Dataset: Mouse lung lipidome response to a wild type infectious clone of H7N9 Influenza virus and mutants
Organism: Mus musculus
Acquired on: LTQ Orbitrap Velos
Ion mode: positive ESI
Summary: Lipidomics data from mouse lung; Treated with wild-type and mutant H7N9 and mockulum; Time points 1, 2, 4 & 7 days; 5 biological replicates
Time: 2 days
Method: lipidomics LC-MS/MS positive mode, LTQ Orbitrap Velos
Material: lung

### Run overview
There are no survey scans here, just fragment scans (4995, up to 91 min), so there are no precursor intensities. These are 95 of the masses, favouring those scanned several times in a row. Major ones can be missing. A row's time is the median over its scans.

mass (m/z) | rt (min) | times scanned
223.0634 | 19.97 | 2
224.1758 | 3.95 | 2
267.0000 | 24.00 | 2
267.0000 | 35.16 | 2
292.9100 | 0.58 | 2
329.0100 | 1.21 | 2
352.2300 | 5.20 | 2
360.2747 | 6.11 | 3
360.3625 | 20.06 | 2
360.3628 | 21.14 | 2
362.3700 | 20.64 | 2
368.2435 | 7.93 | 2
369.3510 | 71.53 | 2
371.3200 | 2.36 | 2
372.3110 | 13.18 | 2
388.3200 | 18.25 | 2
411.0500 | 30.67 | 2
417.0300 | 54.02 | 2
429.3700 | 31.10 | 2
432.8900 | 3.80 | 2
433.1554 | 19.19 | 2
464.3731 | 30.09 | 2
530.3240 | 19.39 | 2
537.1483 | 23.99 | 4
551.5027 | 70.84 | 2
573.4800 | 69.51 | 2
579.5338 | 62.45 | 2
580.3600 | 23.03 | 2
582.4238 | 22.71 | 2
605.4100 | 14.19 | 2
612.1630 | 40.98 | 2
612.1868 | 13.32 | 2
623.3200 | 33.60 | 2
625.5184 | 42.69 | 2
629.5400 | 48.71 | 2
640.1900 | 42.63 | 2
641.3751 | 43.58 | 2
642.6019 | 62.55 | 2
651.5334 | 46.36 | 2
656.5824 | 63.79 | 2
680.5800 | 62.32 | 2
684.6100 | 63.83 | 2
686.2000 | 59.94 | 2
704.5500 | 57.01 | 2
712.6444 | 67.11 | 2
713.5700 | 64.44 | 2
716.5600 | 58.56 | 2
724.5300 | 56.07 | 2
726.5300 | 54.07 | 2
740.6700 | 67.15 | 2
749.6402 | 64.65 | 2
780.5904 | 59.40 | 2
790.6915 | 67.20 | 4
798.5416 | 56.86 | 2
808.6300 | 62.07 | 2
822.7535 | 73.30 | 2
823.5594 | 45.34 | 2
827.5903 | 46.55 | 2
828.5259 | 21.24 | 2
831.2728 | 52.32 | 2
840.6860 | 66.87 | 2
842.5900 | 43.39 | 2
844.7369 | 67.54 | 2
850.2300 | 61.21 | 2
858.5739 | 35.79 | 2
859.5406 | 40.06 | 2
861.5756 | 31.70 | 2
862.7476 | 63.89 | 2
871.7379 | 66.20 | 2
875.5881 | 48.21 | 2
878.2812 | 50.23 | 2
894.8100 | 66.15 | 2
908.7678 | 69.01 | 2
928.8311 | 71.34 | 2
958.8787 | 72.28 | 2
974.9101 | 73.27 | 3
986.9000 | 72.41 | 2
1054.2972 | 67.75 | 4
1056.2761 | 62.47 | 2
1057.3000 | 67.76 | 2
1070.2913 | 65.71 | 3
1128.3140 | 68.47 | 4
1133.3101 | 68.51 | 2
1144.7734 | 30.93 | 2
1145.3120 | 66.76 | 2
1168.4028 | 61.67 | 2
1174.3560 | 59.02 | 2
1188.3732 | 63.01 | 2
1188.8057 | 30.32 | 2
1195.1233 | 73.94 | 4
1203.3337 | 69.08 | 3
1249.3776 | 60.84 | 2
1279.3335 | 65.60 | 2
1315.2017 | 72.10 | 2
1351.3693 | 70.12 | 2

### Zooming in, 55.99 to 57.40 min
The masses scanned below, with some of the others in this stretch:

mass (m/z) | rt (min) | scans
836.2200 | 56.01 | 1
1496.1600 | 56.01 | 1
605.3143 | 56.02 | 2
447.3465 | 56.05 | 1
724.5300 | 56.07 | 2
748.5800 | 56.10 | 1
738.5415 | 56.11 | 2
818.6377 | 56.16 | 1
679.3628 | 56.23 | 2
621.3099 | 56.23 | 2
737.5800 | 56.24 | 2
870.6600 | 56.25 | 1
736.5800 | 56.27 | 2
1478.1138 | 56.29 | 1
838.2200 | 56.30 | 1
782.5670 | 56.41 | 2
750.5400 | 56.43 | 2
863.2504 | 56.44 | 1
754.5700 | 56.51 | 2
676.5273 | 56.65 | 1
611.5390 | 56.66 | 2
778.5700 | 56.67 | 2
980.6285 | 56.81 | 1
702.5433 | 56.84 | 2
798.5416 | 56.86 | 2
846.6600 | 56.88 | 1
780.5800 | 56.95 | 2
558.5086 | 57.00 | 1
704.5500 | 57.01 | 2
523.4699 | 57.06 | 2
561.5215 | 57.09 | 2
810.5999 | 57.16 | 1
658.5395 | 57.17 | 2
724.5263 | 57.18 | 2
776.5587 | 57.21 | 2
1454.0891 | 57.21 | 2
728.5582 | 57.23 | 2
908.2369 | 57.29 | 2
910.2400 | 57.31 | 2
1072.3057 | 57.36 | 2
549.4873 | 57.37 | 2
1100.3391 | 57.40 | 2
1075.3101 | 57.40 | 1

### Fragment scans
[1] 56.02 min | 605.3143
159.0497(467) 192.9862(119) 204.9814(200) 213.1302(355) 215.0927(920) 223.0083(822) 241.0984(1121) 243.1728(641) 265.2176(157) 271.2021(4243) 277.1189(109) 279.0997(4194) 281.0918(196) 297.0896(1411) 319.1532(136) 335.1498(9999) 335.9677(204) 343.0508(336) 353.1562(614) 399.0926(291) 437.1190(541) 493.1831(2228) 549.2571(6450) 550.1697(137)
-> Ion formula C33H51O6P2+; adduct and structure open. A better scan would help confirm this.

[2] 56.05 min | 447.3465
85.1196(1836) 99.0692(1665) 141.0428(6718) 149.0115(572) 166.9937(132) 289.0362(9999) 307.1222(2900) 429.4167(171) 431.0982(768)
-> Ion formula probably C28H47O4+. A better scan would help confirm this. Much of the strong signal is not assigned to this ion.

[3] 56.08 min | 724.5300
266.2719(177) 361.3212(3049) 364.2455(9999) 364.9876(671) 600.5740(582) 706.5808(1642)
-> Ion formula C41H75NO7P+; adduct and structure open. A better scan would help confirm this.

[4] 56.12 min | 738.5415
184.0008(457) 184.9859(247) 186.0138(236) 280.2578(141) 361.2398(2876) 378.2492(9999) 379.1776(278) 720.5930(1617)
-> Ion formula probably C42H77NO7P+. A better scan would help confirm this.

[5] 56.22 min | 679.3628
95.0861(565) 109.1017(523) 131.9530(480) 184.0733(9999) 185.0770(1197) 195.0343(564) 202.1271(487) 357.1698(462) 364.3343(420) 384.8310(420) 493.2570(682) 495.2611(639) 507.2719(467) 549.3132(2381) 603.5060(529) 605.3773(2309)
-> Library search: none. No confident formula. By mass alone: 109.1017 C8H13+, 95.0861 C7H11+.

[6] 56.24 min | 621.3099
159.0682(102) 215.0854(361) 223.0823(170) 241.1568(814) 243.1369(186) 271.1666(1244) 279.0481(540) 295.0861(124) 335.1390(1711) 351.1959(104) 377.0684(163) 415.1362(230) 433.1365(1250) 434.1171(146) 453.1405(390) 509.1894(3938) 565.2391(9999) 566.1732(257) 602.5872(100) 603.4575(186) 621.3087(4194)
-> Ion formula C33H51O7P2+; adduct and structure open. A better scan would help confirm this.

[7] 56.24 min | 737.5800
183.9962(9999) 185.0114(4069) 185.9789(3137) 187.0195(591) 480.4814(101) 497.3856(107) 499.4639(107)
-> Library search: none. Candidate ion formulas, none certain: C39H82N2O8P+, score 0.55. Top candidate: [M+H]+ of C39H81N2O8P.

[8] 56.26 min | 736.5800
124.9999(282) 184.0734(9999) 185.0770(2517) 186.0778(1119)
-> Tentatively the lipid PC O-32:0;O (C40H82NO8P, [M+H]+). (p = 0.83).
Peaks: m/z 184.0734 C5H15NO4P+

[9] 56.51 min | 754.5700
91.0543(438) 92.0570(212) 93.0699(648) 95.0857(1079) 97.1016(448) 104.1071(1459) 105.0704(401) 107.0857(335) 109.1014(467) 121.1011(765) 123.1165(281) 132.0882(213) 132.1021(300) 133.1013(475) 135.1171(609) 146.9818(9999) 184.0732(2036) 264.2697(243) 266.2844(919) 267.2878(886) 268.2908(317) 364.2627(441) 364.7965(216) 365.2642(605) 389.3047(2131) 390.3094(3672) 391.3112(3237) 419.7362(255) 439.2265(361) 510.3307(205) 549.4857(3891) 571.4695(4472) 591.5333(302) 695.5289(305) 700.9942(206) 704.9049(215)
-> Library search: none. No confident formula. By mass alone: 135.1171 C10H15+, 121.1011 C9H13+, 104.1071 C5H14NO+, 95.0857 C7H11+, 93.0699 C7H9+.

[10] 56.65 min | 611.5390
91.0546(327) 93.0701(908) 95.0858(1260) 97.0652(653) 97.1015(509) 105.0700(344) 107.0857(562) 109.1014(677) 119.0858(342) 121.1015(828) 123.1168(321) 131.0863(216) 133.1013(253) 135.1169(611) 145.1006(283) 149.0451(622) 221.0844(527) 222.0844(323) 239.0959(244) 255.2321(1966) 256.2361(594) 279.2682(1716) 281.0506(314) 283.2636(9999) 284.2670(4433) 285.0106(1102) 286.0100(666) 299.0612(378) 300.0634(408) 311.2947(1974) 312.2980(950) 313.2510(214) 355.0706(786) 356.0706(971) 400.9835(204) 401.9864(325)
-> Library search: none. No confident formula. By mass alone: 135.1169 C10H15+, 121.1015 C9H13+, 109.1014 C8H13+, 107.0857 C8H11+, 97.1015 C7H13+, 97.0652 C6H9O+, 95.0858 C7H11+, 93.0701 C7H9+.

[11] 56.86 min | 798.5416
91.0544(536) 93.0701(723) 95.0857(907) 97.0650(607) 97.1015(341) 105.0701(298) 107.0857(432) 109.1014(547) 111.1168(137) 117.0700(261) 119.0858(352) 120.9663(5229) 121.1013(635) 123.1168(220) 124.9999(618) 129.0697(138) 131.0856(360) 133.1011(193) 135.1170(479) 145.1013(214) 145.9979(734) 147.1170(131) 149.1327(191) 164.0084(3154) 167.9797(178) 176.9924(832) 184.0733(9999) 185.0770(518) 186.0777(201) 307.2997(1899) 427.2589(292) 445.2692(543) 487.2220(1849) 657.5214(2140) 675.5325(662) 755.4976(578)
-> Ion formula C45H78NNaO7P+; adduct and structure open. (p = 0.94). Likely class: Glycerophospholipids.
Peaks: m/z 755.4976 C43H73NaO7P+ loss of C2H5N; m/z 657.5214 C43H70NaO3+; m/z 487.2220 C25H37NaO6P+; m/z 445.2692 C21H43NaO6P+; m/z 307.2997 C21H39O+; m/z 176.9924 C3H7NaO5P+; m/z 164.0084 C2H8NNaO4P+; m/z 145.9979 C2H6NNaO3P+; m/z 135.1170 C10H15+; m/z 121.1013 C9H13+; m/z 109.1014 C8H13+; m/z 107.0857 C8H11+; m/z 97.0650 C6H9O+; m/z 95.0857 C7H11+; m/z 93.0701 C7H9+; m/z 91.0544 C7H7+

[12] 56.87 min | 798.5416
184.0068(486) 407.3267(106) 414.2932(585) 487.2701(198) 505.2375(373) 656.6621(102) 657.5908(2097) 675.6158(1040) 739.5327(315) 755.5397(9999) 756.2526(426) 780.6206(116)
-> Ion formula C45H78NNaO7P+; adduct and structure open. A better scan would help confirm this.

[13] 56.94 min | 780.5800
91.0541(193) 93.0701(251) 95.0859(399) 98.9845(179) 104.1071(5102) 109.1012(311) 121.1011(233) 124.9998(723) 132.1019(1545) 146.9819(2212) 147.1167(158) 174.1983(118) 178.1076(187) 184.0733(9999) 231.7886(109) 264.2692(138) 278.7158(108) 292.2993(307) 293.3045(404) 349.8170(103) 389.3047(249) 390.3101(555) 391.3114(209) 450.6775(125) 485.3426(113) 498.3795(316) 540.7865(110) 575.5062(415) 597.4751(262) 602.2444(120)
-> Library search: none. No confident formula. By mass alone: 132.1019 C6H14NO2+, 104.1071 C5H14NO+.

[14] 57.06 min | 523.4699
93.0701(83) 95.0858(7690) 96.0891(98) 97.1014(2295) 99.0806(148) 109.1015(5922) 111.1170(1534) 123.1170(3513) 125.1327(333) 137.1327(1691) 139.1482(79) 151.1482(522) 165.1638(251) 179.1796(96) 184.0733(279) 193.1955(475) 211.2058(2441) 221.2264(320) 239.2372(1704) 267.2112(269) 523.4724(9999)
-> Ion formula probably C33H63O4+.
Peaks: m/z 523.4724 precursor; m/z 239.2372 C16H31O+; m/z 221.2264 C16H29+; m/z 211.2058 C14H27O+; m/z 193.1955 C14H25+; m/z 151.1482 C11H19+; m/z 137.1327 C10H17+; m/z 125.1327 C9H17+; m/z 123.1170 C9H15+; m/z 111.1170 C8H15+; m/z 109.1015 C8H13+; m/z 97.1014 C7H13+; m/z 95.0858 C7H11+

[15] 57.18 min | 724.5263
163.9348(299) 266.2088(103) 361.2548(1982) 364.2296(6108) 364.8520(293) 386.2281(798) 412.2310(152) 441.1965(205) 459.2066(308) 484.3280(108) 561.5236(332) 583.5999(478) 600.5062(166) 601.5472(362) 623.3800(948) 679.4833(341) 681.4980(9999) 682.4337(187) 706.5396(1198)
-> Ion formula probably C41H75NO7P+. A better scan would help confirm this. Much of the strong signal is not assigned to this ion.

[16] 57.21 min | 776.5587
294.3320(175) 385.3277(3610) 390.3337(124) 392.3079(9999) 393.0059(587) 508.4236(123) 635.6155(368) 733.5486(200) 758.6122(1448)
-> Ion formula C45H79NO7P+; adduct and structure open. (p = 0.98) Likely class: Glycerophospholipids. A better scan would help confirm this.

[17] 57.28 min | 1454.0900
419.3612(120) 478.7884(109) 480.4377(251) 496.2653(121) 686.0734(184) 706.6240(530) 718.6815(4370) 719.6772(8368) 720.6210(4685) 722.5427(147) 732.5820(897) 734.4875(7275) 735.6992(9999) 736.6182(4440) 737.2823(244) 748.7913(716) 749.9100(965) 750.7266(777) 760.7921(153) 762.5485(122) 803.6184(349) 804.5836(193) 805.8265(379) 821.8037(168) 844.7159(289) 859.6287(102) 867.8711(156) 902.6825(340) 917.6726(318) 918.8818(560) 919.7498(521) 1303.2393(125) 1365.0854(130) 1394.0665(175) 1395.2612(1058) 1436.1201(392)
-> Ion formula probably C80H156N2NaO14P2+. Another ion of the same compound would help confirm this. Much of the strong signal is not assigned to this ion.

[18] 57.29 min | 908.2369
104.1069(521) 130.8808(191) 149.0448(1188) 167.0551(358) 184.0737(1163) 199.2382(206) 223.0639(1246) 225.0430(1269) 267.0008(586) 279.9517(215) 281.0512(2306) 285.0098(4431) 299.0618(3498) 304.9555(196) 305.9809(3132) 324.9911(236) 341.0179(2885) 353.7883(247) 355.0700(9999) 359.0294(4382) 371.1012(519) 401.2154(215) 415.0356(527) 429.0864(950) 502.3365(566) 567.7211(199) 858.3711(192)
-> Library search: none. No confident formula. By mass alone: 149.0448 C5H9O5+, 104.1069 C5H14NO+.

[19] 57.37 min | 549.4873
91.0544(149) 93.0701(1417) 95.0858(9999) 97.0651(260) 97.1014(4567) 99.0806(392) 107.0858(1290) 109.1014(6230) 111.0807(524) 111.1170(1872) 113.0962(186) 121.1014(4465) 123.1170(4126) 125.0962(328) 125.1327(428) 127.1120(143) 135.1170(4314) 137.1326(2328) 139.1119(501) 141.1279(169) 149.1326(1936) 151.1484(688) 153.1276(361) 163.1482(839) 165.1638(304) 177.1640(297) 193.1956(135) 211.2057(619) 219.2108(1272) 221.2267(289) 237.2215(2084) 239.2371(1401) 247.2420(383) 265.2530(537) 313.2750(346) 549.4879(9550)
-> Ion formula C35H65O4+; adduct and structure open. (p = 0.99). Likely class: Glycerolipids.
Peaks: m/z 549.4879 precursor; m/z 265.2530 C18H33O+; m/z 239.2371 C16H31O+; m/z 237.2215 C16H29O+; m/z 219.2108 C16H27+; m/z 211.2057 C14H27O+; m/z 163.1482 C12H19+; m/z 151.1484 C11H19+; m/z 149.1326 C11H17+; m/z 139.1119 C9H15O+; m/z 137.1326 C10H17+; m/z 135.1170 C10H15+; m/z 125.1327 C9H17+; m/z 123.1170 C9H15+; m/z 121.1014 C9H13+; m/z 111.1170 C8H15+; m/z 111.0807 C7H11O+; m/z 109.1014 C8H13+; m/z 107.0858 C8H11+; m/z 97.1014 C7H13+; m/z 95.0858 C7H11+; m/z 93.0701 C7H9+

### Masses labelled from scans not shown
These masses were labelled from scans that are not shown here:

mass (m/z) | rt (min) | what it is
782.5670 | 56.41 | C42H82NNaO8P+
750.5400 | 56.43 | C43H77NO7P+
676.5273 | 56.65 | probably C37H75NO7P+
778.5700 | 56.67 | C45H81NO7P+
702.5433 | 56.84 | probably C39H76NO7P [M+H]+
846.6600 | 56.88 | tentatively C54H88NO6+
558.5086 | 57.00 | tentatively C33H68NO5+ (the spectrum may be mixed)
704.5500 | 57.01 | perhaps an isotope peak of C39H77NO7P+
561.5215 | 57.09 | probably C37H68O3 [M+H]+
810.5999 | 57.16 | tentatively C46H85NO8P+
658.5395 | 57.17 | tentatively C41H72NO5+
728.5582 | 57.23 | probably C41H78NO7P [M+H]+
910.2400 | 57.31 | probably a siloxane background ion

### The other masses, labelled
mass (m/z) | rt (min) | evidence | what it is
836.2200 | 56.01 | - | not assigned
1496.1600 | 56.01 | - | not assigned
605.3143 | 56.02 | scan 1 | probably C33H51O6P2+
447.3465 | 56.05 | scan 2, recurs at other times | tentatively C28H47O4+ (the spectrum may be mixed) (perhaps background, or a peak's tail)
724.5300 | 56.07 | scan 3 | probably C41H75NO7P+
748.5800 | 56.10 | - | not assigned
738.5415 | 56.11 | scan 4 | tentatively C42H77NO7P+
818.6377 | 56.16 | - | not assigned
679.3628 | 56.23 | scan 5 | not assigned
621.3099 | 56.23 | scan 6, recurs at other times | probably C33H51O7P2+ (perhaps background, or a peak's tail)
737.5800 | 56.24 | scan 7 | not assigned
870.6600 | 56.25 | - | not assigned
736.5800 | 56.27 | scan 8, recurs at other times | tentatively PC O-32:0;O, C40H82NO8P [M+H]+ (perhaps background, or a peak's tail)
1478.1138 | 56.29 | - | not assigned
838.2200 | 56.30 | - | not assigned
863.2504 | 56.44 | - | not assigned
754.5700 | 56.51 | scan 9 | not assigned
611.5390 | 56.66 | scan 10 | not assigned
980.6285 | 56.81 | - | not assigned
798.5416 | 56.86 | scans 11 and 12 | C45H78NNaO7P+
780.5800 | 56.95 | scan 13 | not assigned
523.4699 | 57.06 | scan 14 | tentatively C33H63O4+
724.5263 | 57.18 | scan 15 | tentatively C41H75NO7P+ (the spectrum may be mixed)
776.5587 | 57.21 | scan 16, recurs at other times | probably C45H79NO7P+ (perhaps background, or a peak's tail)
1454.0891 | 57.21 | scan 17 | tentatively C80H156N2NaO14P2+ (the spectrum may be mixed)
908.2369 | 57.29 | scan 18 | not assigned
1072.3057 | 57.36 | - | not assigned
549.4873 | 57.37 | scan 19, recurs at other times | C35H65O4+ (perhaps background, or a peak's tail)
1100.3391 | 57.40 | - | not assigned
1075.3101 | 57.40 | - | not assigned